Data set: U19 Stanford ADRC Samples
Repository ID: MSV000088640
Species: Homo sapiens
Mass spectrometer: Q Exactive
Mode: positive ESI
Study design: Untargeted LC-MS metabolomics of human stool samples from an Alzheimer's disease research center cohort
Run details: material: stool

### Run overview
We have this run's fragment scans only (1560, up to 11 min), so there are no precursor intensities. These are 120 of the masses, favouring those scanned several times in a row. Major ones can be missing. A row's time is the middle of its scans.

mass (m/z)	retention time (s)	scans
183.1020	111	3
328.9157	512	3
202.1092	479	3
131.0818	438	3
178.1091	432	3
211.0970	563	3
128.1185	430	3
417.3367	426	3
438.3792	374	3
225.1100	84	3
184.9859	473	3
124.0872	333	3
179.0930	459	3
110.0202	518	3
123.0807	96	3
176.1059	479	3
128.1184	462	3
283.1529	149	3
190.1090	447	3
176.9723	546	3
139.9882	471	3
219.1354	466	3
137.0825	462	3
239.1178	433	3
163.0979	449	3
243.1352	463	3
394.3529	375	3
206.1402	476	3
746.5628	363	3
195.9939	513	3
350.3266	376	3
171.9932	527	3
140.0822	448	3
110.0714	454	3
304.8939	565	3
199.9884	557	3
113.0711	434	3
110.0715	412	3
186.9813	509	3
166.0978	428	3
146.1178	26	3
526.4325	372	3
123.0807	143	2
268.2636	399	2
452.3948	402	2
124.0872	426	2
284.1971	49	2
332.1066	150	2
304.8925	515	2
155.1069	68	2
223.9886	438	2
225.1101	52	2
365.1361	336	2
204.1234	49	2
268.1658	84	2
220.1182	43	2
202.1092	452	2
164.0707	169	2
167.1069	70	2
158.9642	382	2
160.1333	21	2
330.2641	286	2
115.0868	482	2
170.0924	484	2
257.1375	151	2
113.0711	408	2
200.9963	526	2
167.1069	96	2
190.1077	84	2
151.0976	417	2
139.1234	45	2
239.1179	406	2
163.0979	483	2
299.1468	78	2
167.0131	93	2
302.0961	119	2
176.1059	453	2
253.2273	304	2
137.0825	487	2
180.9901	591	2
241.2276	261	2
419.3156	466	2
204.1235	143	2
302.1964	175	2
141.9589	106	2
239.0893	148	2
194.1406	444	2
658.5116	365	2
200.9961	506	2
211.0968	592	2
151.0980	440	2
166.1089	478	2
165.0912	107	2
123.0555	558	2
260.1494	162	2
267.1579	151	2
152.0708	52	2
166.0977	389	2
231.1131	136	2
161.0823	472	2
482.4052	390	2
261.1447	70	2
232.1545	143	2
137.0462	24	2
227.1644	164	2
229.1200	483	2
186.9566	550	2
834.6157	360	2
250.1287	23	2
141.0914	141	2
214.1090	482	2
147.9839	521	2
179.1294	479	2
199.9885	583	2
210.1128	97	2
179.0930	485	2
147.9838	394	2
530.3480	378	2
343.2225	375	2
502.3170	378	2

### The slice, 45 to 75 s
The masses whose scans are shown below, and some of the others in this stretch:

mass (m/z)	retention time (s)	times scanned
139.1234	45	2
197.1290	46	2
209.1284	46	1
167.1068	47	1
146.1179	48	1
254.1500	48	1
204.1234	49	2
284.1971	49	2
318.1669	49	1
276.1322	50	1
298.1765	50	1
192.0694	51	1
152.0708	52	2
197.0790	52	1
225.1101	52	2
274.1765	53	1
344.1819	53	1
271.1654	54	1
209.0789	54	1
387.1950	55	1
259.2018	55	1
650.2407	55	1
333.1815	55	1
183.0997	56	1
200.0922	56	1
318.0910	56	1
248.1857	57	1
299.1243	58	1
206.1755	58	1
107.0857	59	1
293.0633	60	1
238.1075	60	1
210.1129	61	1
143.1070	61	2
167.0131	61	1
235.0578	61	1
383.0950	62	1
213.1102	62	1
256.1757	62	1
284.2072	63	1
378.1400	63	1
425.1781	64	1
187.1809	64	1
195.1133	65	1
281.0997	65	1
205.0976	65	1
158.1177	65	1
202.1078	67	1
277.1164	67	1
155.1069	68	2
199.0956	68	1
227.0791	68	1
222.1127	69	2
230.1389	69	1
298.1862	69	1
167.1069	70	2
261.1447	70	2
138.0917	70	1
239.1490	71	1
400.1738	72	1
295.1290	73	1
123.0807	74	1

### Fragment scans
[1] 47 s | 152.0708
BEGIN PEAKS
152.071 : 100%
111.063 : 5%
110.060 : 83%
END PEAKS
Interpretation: The ion is C8H10NO2+. (p = 1.00).
Assigned peaks: 110.060 C6H8NO+; 152.071 precursor

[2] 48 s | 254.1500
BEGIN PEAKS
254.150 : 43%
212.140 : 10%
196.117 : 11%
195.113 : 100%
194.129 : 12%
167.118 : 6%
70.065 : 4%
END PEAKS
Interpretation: The ion is C12H20N3O3+. (p = 0.99).
Assigned peaks: 167.118 C9H15N2O+; 194.129 C10H16N3O+; 195.113 C10H15N2O2+; 212.140 C10H18N3O2+; 254.150 precursor

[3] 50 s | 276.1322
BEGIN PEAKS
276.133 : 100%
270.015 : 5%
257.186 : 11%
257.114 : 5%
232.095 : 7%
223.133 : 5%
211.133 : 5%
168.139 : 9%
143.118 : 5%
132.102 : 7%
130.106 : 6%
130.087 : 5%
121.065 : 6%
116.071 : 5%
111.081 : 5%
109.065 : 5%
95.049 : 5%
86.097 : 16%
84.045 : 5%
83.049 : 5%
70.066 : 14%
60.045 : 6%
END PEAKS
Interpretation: Likely formula C12H19N3O3 ([M+Na]+, ion C12H19N3NaO3+). Another ion of the same compound would help confirm this. (p = 0.91).
Assigned peaks: 60.045 C2H6NO+; 70.066 C4H8N+; 83.049 C5H7O+; 84.045 C4H6NO+; 86.097 C5H12N+; 95.049 C6H7O+; 109.065 C7H9O+; 111.081 C7H11O+; 116.071 C5H10NO2+; 121.065 C8H9O+; 130.087 C6H12NO2+; 132.102 C6H14NO2+; 143.118 C7H15N2O+; 168.139 C10H18NO+; 232.095 C11H15NNaO3+; 276.133 precursor

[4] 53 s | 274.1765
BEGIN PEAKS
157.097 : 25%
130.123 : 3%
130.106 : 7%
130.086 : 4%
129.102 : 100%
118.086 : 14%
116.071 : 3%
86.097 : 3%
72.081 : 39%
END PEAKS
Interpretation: Likely formula C12H23N3O4 ([M+H]+, ion C12H24N3O4+). (p = 0.98).
Chance of each structure for C12H23N3O4 [M+H]+: Gly-Val-Val, CC(C)C(NC(=O)C(NC(=O)CN)C(C)C)C(=O)O (45%); Val-Gly-Val, CC(C)C(N)C(=O)NCC(=O)NC(C(=O)O)C(C)C (5%); other (50%)
Assigned peaks: 72.081 C4H10N+; 118.086 C5H12NO2+; 129.102 C6H13N2O+; 157.097 C7H13N2O2+

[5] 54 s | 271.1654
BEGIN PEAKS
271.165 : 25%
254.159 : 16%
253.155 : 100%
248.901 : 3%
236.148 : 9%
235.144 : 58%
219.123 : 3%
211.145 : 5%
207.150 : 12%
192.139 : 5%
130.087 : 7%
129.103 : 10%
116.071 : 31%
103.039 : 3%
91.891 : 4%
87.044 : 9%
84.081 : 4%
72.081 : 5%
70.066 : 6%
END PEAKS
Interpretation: Likely formula C13H22N2O4 ([M+H]+, ion C13H23N2O4+). (p = 0.84).
Assigned peaks: 70.066 C4H8N+; 72.081 C4H10N+; 87.044 C4H7O2+; 116.071 C5H10NO2+; 129.103 C6H13N2O+; 130.087 C6H12NO2+; 192.139 C12H18NO+; 207.150 C12H19N2O+; 211.145 C11H19N2O2+; 235.144 C13H19N2O2+; 253.155 C13H21N2O3+; 271.165 precursor

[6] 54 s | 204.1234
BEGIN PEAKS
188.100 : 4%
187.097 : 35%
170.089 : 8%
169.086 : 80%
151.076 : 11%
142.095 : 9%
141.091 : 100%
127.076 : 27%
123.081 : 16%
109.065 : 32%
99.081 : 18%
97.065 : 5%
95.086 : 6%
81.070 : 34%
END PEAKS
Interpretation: Likely formula C9H14O4 ([M+NH4]+, ion C9H18NO4+). (p = 0.93).
Assigned peaks: 81.070 C6H9+; 95.086 C7H11+; 97.065 C6H9O+; 99.081 C6H11O+; 109.065 C7H9O+; 123.081 C8H11O+; 127.076 C7H11O2+; 141.091 C8H13O2+; 151.076 C9H11O2+; 169.086 C9H13O3+; 187.097 C9H15O4+

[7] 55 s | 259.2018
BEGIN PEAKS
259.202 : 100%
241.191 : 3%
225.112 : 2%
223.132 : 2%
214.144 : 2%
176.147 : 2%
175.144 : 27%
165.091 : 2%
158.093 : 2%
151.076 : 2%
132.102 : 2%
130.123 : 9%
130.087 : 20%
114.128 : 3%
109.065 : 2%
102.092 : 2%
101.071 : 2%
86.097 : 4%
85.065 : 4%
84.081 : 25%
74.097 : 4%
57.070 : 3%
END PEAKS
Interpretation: Likely formula C13H26N2O3 ([M+H]+, ion C13H27N2O3+). (p = 0.82).
Assigned peaks: 57.070 C4H9+; 74.097 C4H12N+; 84.081 C5H10N+; 85.065 C5H9O+; 86.097 C5H12N+; 101.071 C4H9N2O+; 102.092 C5H12NO+; 109.065 C7H9O+; 114.128 C7H16N+; 130.087 C6H12NO2+; 130.123 C7H16NO+; 132.102 C6H14NO2+; 175.144 C8H19N2O2+; 214.144 C11H20NO3+; 241.191 C13H25N2O2+; 259.202 precursor

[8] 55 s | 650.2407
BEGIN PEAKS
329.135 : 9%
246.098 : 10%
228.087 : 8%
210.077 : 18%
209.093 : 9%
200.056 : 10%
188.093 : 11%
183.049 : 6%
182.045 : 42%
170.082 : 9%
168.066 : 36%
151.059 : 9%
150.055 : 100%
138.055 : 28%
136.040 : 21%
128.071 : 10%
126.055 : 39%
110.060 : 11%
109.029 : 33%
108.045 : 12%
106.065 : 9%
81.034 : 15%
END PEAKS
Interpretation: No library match. Formula candidates: C26H40N3O16+, score 0.29. By mass alone: 170.082 C8H12NO3+, 168.066 C8H10NO3+, 138.055 C7H8NO2+, 128.071 C6H10NO2+, 126.055 C6H8NO2+, 110.060 C6H8NO+, 109.029 C6H5O2+, 108.045 C6H6NO+, 106.065 C7H8N+, 81.034 C5H5O+.

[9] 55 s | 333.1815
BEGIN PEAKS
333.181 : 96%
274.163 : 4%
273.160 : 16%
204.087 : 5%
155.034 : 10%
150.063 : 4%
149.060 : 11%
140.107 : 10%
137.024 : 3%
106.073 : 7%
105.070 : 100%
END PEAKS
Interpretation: Ion formula probably C18H25N2O4+. (p = 0.65).
Assigned peaks: 105.070 C8H9+; 140.107 C8H14NO+; 149.060 C9H9O2+; 155.034 C7H7O4+; 273.160 C16H21N2O2+; 333.181 precursor

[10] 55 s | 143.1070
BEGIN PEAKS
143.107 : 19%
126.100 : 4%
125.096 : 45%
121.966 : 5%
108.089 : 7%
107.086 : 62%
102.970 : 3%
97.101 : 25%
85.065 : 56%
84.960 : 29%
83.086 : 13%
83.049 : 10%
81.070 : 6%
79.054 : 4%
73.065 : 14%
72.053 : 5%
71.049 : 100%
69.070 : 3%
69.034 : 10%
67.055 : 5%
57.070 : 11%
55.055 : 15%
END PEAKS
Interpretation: The ion is C8H15O2+. (p = 1.00).
Assigned peaks: 55.055 C4H7+; 57.070 C4H9+; 67.055 C5H7+; 69.034 C4H5O+; 71.049 C4H7O+; 73.065 C4H9O+; 79.054 C6H7+; 81.070 C6H9+; 83.049 C5H7O+; 83.086 C6H11+; 85.065 C5H9O+; 97.101 C7H13+; 107.086 C8H11+; 125.096 C8H13O+; 143.107 precursor

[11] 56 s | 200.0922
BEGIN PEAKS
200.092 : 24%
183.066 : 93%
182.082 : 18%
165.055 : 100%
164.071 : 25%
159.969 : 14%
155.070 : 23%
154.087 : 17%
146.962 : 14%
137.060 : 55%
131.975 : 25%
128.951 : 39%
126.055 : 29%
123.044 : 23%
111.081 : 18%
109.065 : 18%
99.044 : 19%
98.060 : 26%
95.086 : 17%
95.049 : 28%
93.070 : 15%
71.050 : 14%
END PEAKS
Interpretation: The ion is C9H14NO4+. (p = 0.95).
Assigned peaks: 71.050 C4H7O+; 93.070 C7H9+; 95.049 C6H7O+; 95.086 C7H11+; 98.060 C5H8NO+; 99.044 C5H7O2+; 109.065 C7H9O+; 111.081 C7H11O+; 123.044 C7H7O2+; 126.055 C6H8NO2+; 137.060 C8H9O2+; 154.087 C8H12NO2+; 155.070 C8H11O3+; 164.071 C9H10NO2+; 165.055 C9H9O3+; 182.082 C9H12NO3+; 183.066 C9H11O4+; 200.092 precursor

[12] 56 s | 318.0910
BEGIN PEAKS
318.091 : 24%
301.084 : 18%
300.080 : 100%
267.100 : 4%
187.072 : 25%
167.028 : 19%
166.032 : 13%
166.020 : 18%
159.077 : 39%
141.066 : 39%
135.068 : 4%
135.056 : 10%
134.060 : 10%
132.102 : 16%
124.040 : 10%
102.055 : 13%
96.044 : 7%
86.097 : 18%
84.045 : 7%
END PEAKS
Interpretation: Likely formula C15H15N3O3S ([M+H]+, ion C15H16N3O3S+). (p = 0.95).
Assigned peaks: 84.045 C4H6NO+; 96.044 C5H6NO+; 102.055 C4H8NO2+; 124.040 C6H6NO2+; 134.060 C8H8NO+; 135.056 C7H7N2O+; 141.066 C6H9N2O2+; 159.077 C6H11N2O3+; 166.020 C7H6N2OS+•; 166.032 C8H8NOS+; 167.028 C7H7N2OS+; 300.080 C15H14N3O2S+; 318.091 precursor

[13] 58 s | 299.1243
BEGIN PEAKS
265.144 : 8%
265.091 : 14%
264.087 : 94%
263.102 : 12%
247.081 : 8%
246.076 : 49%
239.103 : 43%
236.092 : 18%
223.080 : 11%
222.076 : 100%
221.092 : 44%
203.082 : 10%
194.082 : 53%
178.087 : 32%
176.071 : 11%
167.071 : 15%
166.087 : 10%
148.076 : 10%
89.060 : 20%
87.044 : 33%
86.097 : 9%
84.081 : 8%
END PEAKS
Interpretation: Ion formula probably C13H19N2O6+. (p = 0.74).
Chance of each structure for C13H15NO6 [M+NH4]+: O=C(O)CCc1cc(O)c2n(c1=O)C(C(=O)O)CCC2 (16%); other (84%)
Assigned peaks: 84.081 C5H10N+; 86.097 C5H12N+; 87.044 C4H7O2+; 89.060 C4H9O2+; 148.076 C9H10NO+; 166.087 C9H12NO2+; 167.071 C9H11O3+; 176.071 C10H10NO2+; 178.087 C10H12NO2+; 194.082 C10H12NO3+; 203.082 C11H11N2O2+; 221.092 C11H13N2O3+; 222.076 C11H12NO4+; 236.092 C12H14NO4+; 239.103 C11H15N2O4+; 246.076 C13H12NO4+; 263.102 C13H15N2O4+; 264.087 C13H14NO5+

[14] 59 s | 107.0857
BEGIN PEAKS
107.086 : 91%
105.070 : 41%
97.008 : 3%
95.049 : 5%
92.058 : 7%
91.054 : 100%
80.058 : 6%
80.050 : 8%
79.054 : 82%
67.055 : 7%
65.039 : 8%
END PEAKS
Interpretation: The ion is C8H11+. (p = 1.00).
Assigned peaks: 65.039 C5H5+; 67.055 C5H7+; 79.054 C6H7+; 91.054 C7H7+; 107.086 precursor

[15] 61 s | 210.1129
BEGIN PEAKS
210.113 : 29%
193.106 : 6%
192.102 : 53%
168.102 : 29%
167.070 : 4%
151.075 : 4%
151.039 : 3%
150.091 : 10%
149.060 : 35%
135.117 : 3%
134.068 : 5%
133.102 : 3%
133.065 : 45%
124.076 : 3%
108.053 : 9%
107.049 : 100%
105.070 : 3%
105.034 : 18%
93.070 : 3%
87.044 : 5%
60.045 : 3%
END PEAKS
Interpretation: Likely formula C11H15NO3 ([M+H]+, ion C11H16NO3+). (p = 0.74).
Assigned peaks: 87.044 C4H7O2+; 105.034 C7H5O+; 107.049 C7H7O+; 133.065 C9H9O+; 149.060 C9H9O2+; 150.091 C9H12NO+; 151.075 C9H11O2+; 167.070 C9H11O3+; 168.102 C9H14NO2+; 192.102 C11H14NO2+; 210.113 precursor

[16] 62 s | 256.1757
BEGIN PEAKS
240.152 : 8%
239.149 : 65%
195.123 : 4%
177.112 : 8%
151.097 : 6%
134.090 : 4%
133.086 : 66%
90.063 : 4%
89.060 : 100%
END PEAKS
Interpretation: C10H22O6, seen as [M+NH4]+; assigned to pentaethylene glycol, OCCOCCOCCOCCOCCO. (p = 0.91).
Chance of each structure for C10H22O6 [M+NH4]+: pentaethylene glycol, OCCOCCOCCOCCOCCO (91%); other (9%)
Assigned peaks: 89.060 C4H9O2+ (*CCOCCO); 133.086 C6H13O3+ (*CCOCCOCCO); 151.097 C6H15O4+ (*OCCOCCOCCO); 177.112 C8H17O4+ (*CCOCCOCCOCCO); 195.123 C8H19O5+ (*OCCOCCOCCOCCO); 239.149 C10H23O6+

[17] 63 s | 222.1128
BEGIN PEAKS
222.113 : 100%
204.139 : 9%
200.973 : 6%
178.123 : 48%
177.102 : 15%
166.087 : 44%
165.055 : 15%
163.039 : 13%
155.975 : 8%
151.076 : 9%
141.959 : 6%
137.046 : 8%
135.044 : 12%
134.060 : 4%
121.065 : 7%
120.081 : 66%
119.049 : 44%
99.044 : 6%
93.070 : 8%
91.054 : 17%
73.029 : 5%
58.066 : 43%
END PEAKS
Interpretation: The ion is C12H16NO3+. (p = 1.00).
Assigned peaks: 58.066 C3H8N+; 73.029 C3H5O2+; 91.054 C7H7+; 93.070 C7H9+; 99.044 C5H7O2+; 119.049 C8H7O+; 120.081 C8H10N+; 121.065 C8H9O+; 134.060 C8H8NO+; 135.044 C8H7O2+; 151.076 C9H11O2+; 163.039 C9H7O3+; 165.055 C9H9O3+; 166.087 C9H12NO2+; 178.123 C11H16NO+; 222.113 precursor

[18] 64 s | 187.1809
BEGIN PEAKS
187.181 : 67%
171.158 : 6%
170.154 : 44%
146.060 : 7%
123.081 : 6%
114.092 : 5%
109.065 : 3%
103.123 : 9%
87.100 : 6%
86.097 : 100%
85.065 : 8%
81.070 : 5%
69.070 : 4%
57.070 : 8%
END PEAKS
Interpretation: The ion is C10H23N2O+. (p = 1.00).
Assigned peaks: 57.070 C4H9+; 81.070 C6H9+; 85.065 C5H9O+; 86.097 C5H12N+; 103.123 C5H15N2+; 114.092 C6H12NO+; 170.154 C10H20NO+; 187.181 precursor

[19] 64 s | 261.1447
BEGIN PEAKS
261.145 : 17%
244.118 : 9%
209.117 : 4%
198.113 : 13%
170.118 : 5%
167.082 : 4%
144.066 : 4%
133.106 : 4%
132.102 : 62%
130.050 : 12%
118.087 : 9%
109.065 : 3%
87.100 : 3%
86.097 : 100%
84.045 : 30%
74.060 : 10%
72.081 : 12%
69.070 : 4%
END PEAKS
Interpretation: Level 3: C11H20N2O5 | [M+H]+ | gamma-Glutamylleucine or isomer | CC(C)CC(NC(=O)CCC(N)C(=O)O)C(=O)O.
Assigned peaks: 84.045 C4H6NO+; 86.097 C5H12N+; 130.050 C5H8NO3+; 132.102 C6H14NO2+; 170.118 C9H16NO2+; 198.113 C10H16NO3+; 244.118 C11H18NO5+; 261.145 precursor

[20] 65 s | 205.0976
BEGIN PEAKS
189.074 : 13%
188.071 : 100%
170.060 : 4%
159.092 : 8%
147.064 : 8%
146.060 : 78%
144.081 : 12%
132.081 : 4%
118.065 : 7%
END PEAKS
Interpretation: [M+H]+ of Tryptophan (C11H12N2O2); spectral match. NC(Cc1c[nH]c2ccccc12)C(=O)O Alternative with the same formula: O=C(O)CNCc1c[nH]c2ccccc12.
Assigned peaks: 118.065 C8H8N+; 132.081 C9H10N+; 144.081 C10H10N+; 146.060 C9H8NO+; 159.092 C10H11N2+; 170.060 C11H8NO+; 188.071 C11H10NO2+

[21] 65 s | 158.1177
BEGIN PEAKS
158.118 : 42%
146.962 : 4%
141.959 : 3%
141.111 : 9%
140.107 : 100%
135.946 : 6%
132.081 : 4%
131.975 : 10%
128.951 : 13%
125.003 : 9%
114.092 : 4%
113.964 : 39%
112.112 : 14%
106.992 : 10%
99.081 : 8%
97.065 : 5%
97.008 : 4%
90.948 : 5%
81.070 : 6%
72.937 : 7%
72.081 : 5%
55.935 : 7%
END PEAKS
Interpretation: The ion is C8H16NO2+. (p = 1.00).
Assigned peaks: 72.081 C4H10N+; 81.070 C6H9+; 97.065 C6H9O+; 99.081 C6H11O+; 112.112 C7H14N+; 140.107 C8H14NO+; 158.118 precursor

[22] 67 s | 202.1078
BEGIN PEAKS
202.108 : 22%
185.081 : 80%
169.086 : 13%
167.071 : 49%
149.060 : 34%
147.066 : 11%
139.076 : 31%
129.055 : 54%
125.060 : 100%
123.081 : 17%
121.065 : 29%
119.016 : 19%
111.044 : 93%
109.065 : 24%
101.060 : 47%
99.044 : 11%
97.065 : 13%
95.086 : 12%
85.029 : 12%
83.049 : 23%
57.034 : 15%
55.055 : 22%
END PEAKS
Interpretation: The ion is C9H16NO4+. (p = 0.99).
Assigned peaks: 55.055 C4H7+; 57.034 C3H5O+; 83.049 C5H7O+; 85.029 C4H5O2+; 95.086 C7H11+; 97.065 C6H9O+; 99.044 C5H7O2+; 101.060 C5H9O2+; 109.065 C7H9O+; 111.044 C6H7O2+; 121.065 C8H9O+; 123.081 C8H11O+; 125.060 C7H9O2+; 129.055 C6H9O3+; 139.076 C8H11O2+; 147.066 C6H11O4+; 149.060 C9H9O2+; 167.071 C9H11O3+; 185.081 C9H13O4+; 202.108 precursor

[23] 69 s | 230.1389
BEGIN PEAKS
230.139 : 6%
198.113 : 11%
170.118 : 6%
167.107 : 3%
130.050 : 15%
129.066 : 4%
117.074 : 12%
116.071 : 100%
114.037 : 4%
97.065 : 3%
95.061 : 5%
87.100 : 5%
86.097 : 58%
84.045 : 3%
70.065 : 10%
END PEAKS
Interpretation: The ion is C11H20NO4+. (p = 1.00). Class: Carboxylic acids and derivatives.
Assigned peaks: 70.065 C4H8N+; 86.097 C5H12N+; 116.071 C5H10NO2+; 130.050 C5H8NO3+; 170.118 C9H16NO2+; 198.113 C10H16NO3+; 230.139 precursor

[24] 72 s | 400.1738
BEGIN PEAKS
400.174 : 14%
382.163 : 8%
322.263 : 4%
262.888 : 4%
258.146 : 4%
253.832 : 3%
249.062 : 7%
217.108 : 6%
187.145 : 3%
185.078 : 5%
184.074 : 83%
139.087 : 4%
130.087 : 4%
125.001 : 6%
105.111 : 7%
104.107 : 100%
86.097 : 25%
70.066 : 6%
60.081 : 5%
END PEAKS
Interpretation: Tentatively the lipid LPC 7:1;O2 (C15H30NO9P, [M+H]+). (p = 0.50).
Assigned peaks: 60.081 C3H10N+; 70.066 C4H8N+; 86.097 C5H12N+; 104.107 C5H14NO+; 125.001 C2H6O4P+; 130.087 C6H12NO2+; 184.074 C5H15NO4P+; 217.108 C10H17O5+; 382.163 C15H29NO8P+; 400.174 precursor

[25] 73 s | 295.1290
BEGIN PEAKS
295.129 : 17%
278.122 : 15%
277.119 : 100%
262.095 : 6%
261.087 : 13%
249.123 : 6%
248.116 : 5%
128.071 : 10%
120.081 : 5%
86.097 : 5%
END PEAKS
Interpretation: Ion formula probably C14H19N2O5+. (p = 0.80).
Assigned peaks: 86.097 C5H12N+; 120.081 C8H10N+; 128.071 C6H10NO2+; 249.123 C13H17N2O3+; 261.087 C13H13N2O4+; 277.119 C14H17N2O4+; 295.129 precursor

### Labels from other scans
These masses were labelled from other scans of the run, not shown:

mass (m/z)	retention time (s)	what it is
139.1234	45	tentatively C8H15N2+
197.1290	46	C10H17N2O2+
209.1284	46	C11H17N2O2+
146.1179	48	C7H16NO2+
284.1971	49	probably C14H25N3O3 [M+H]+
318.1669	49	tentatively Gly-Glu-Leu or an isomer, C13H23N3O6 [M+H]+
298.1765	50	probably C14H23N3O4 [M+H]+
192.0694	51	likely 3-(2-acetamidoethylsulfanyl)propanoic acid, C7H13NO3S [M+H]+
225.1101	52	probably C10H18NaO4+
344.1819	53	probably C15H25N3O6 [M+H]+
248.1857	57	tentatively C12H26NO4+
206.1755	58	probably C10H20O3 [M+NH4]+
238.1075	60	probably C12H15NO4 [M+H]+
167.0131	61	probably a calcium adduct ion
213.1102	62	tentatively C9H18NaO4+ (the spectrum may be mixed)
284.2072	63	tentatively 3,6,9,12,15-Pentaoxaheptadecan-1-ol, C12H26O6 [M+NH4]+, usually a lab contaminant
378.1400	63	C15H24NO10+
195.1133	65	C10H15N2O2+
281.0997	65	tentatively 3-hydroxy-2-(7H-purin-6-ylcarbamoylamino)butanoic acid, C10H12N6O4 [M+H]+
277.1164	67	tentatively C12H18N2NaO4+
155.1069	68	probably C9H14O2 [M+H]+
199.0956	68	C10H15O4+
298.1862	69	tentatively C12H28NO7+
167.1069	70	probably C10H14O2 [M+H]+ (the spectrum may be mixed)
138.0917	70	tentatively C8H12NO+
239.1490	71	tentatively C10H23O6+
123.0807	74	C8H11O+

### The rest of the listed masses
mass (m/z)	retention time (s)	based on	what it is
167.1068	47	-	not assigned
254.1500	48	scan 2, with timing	probably [M+H]+ of the molecule that gives 276.1322 (C12H19N3O3)
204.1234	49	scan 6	probably C9H14O4 [M+NH4]+
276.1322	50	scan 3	probably C12H19N3O3 [M+Na]+
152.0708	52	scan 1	C8H10NO2+
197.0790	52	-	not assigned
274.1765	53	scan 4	probably C12H23N3O4 [M+H]+
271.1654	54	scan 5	probably C13H22N2O4 [M+H]+
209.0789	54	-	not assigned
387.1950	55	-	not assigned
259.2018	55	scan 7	probably C13H26N2O3 [M+H]+
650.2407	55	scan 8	not assigned
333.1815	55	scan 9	tentatively C18H25N2O4+
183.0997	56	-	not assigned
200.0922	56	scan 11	C9H14NO4+
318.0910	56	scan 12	probably C15H15N3O3S [M+H]+
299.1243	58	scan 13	tentatively C13H19N2O6+
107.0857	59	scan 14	C8H11+
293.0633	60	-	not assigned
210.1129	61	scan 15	probably C11H15NO3 [M+H]+
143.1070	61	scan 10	C8H15O2+
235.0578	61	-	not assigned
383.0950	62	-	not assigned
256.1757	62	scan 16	pentaethylene glycol, C10H22O6 [M+NH4]+, usually a lab contaminant
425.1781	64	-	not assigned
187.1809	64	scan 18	C10H23N2O+
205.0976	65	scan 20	putatively Tryptophan or an isomer, C11H12N2O2 [M+H]+
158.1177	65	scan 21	C8H16NO2+
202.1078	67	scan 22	C9H16NO4+
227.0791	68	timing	probably [M+Na]+ of the molecule that gives 205.0976 (putatively Tryptophan or an isomer)
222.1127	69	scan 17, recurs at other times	C12H16NO3+ (perhaps background, or a peak's tail)
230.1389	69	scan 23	C11H20NO4+
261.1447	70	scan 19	tentatively gamma-Glutamylleucine or an isomer, C11H20N2O5 [M+H]+
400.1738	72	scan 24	tentatively LPC 7:1;O2, C15H30NO9P [M+H]+
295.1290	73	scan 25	tentatively C14H19N2O5+

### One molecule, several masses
- At 50 s, 2 masses probably come from one molecule, C12H19N3O3: 276.1322 [M+Na]+ and 254.1500 [M+H]+.
- At 65 s, 2 masses probably come from one molecule, putatively Tryptophan or an isomer (C11H12N2O2): 205.0976 [M+H]+ and 227.0791 [M+Na]+.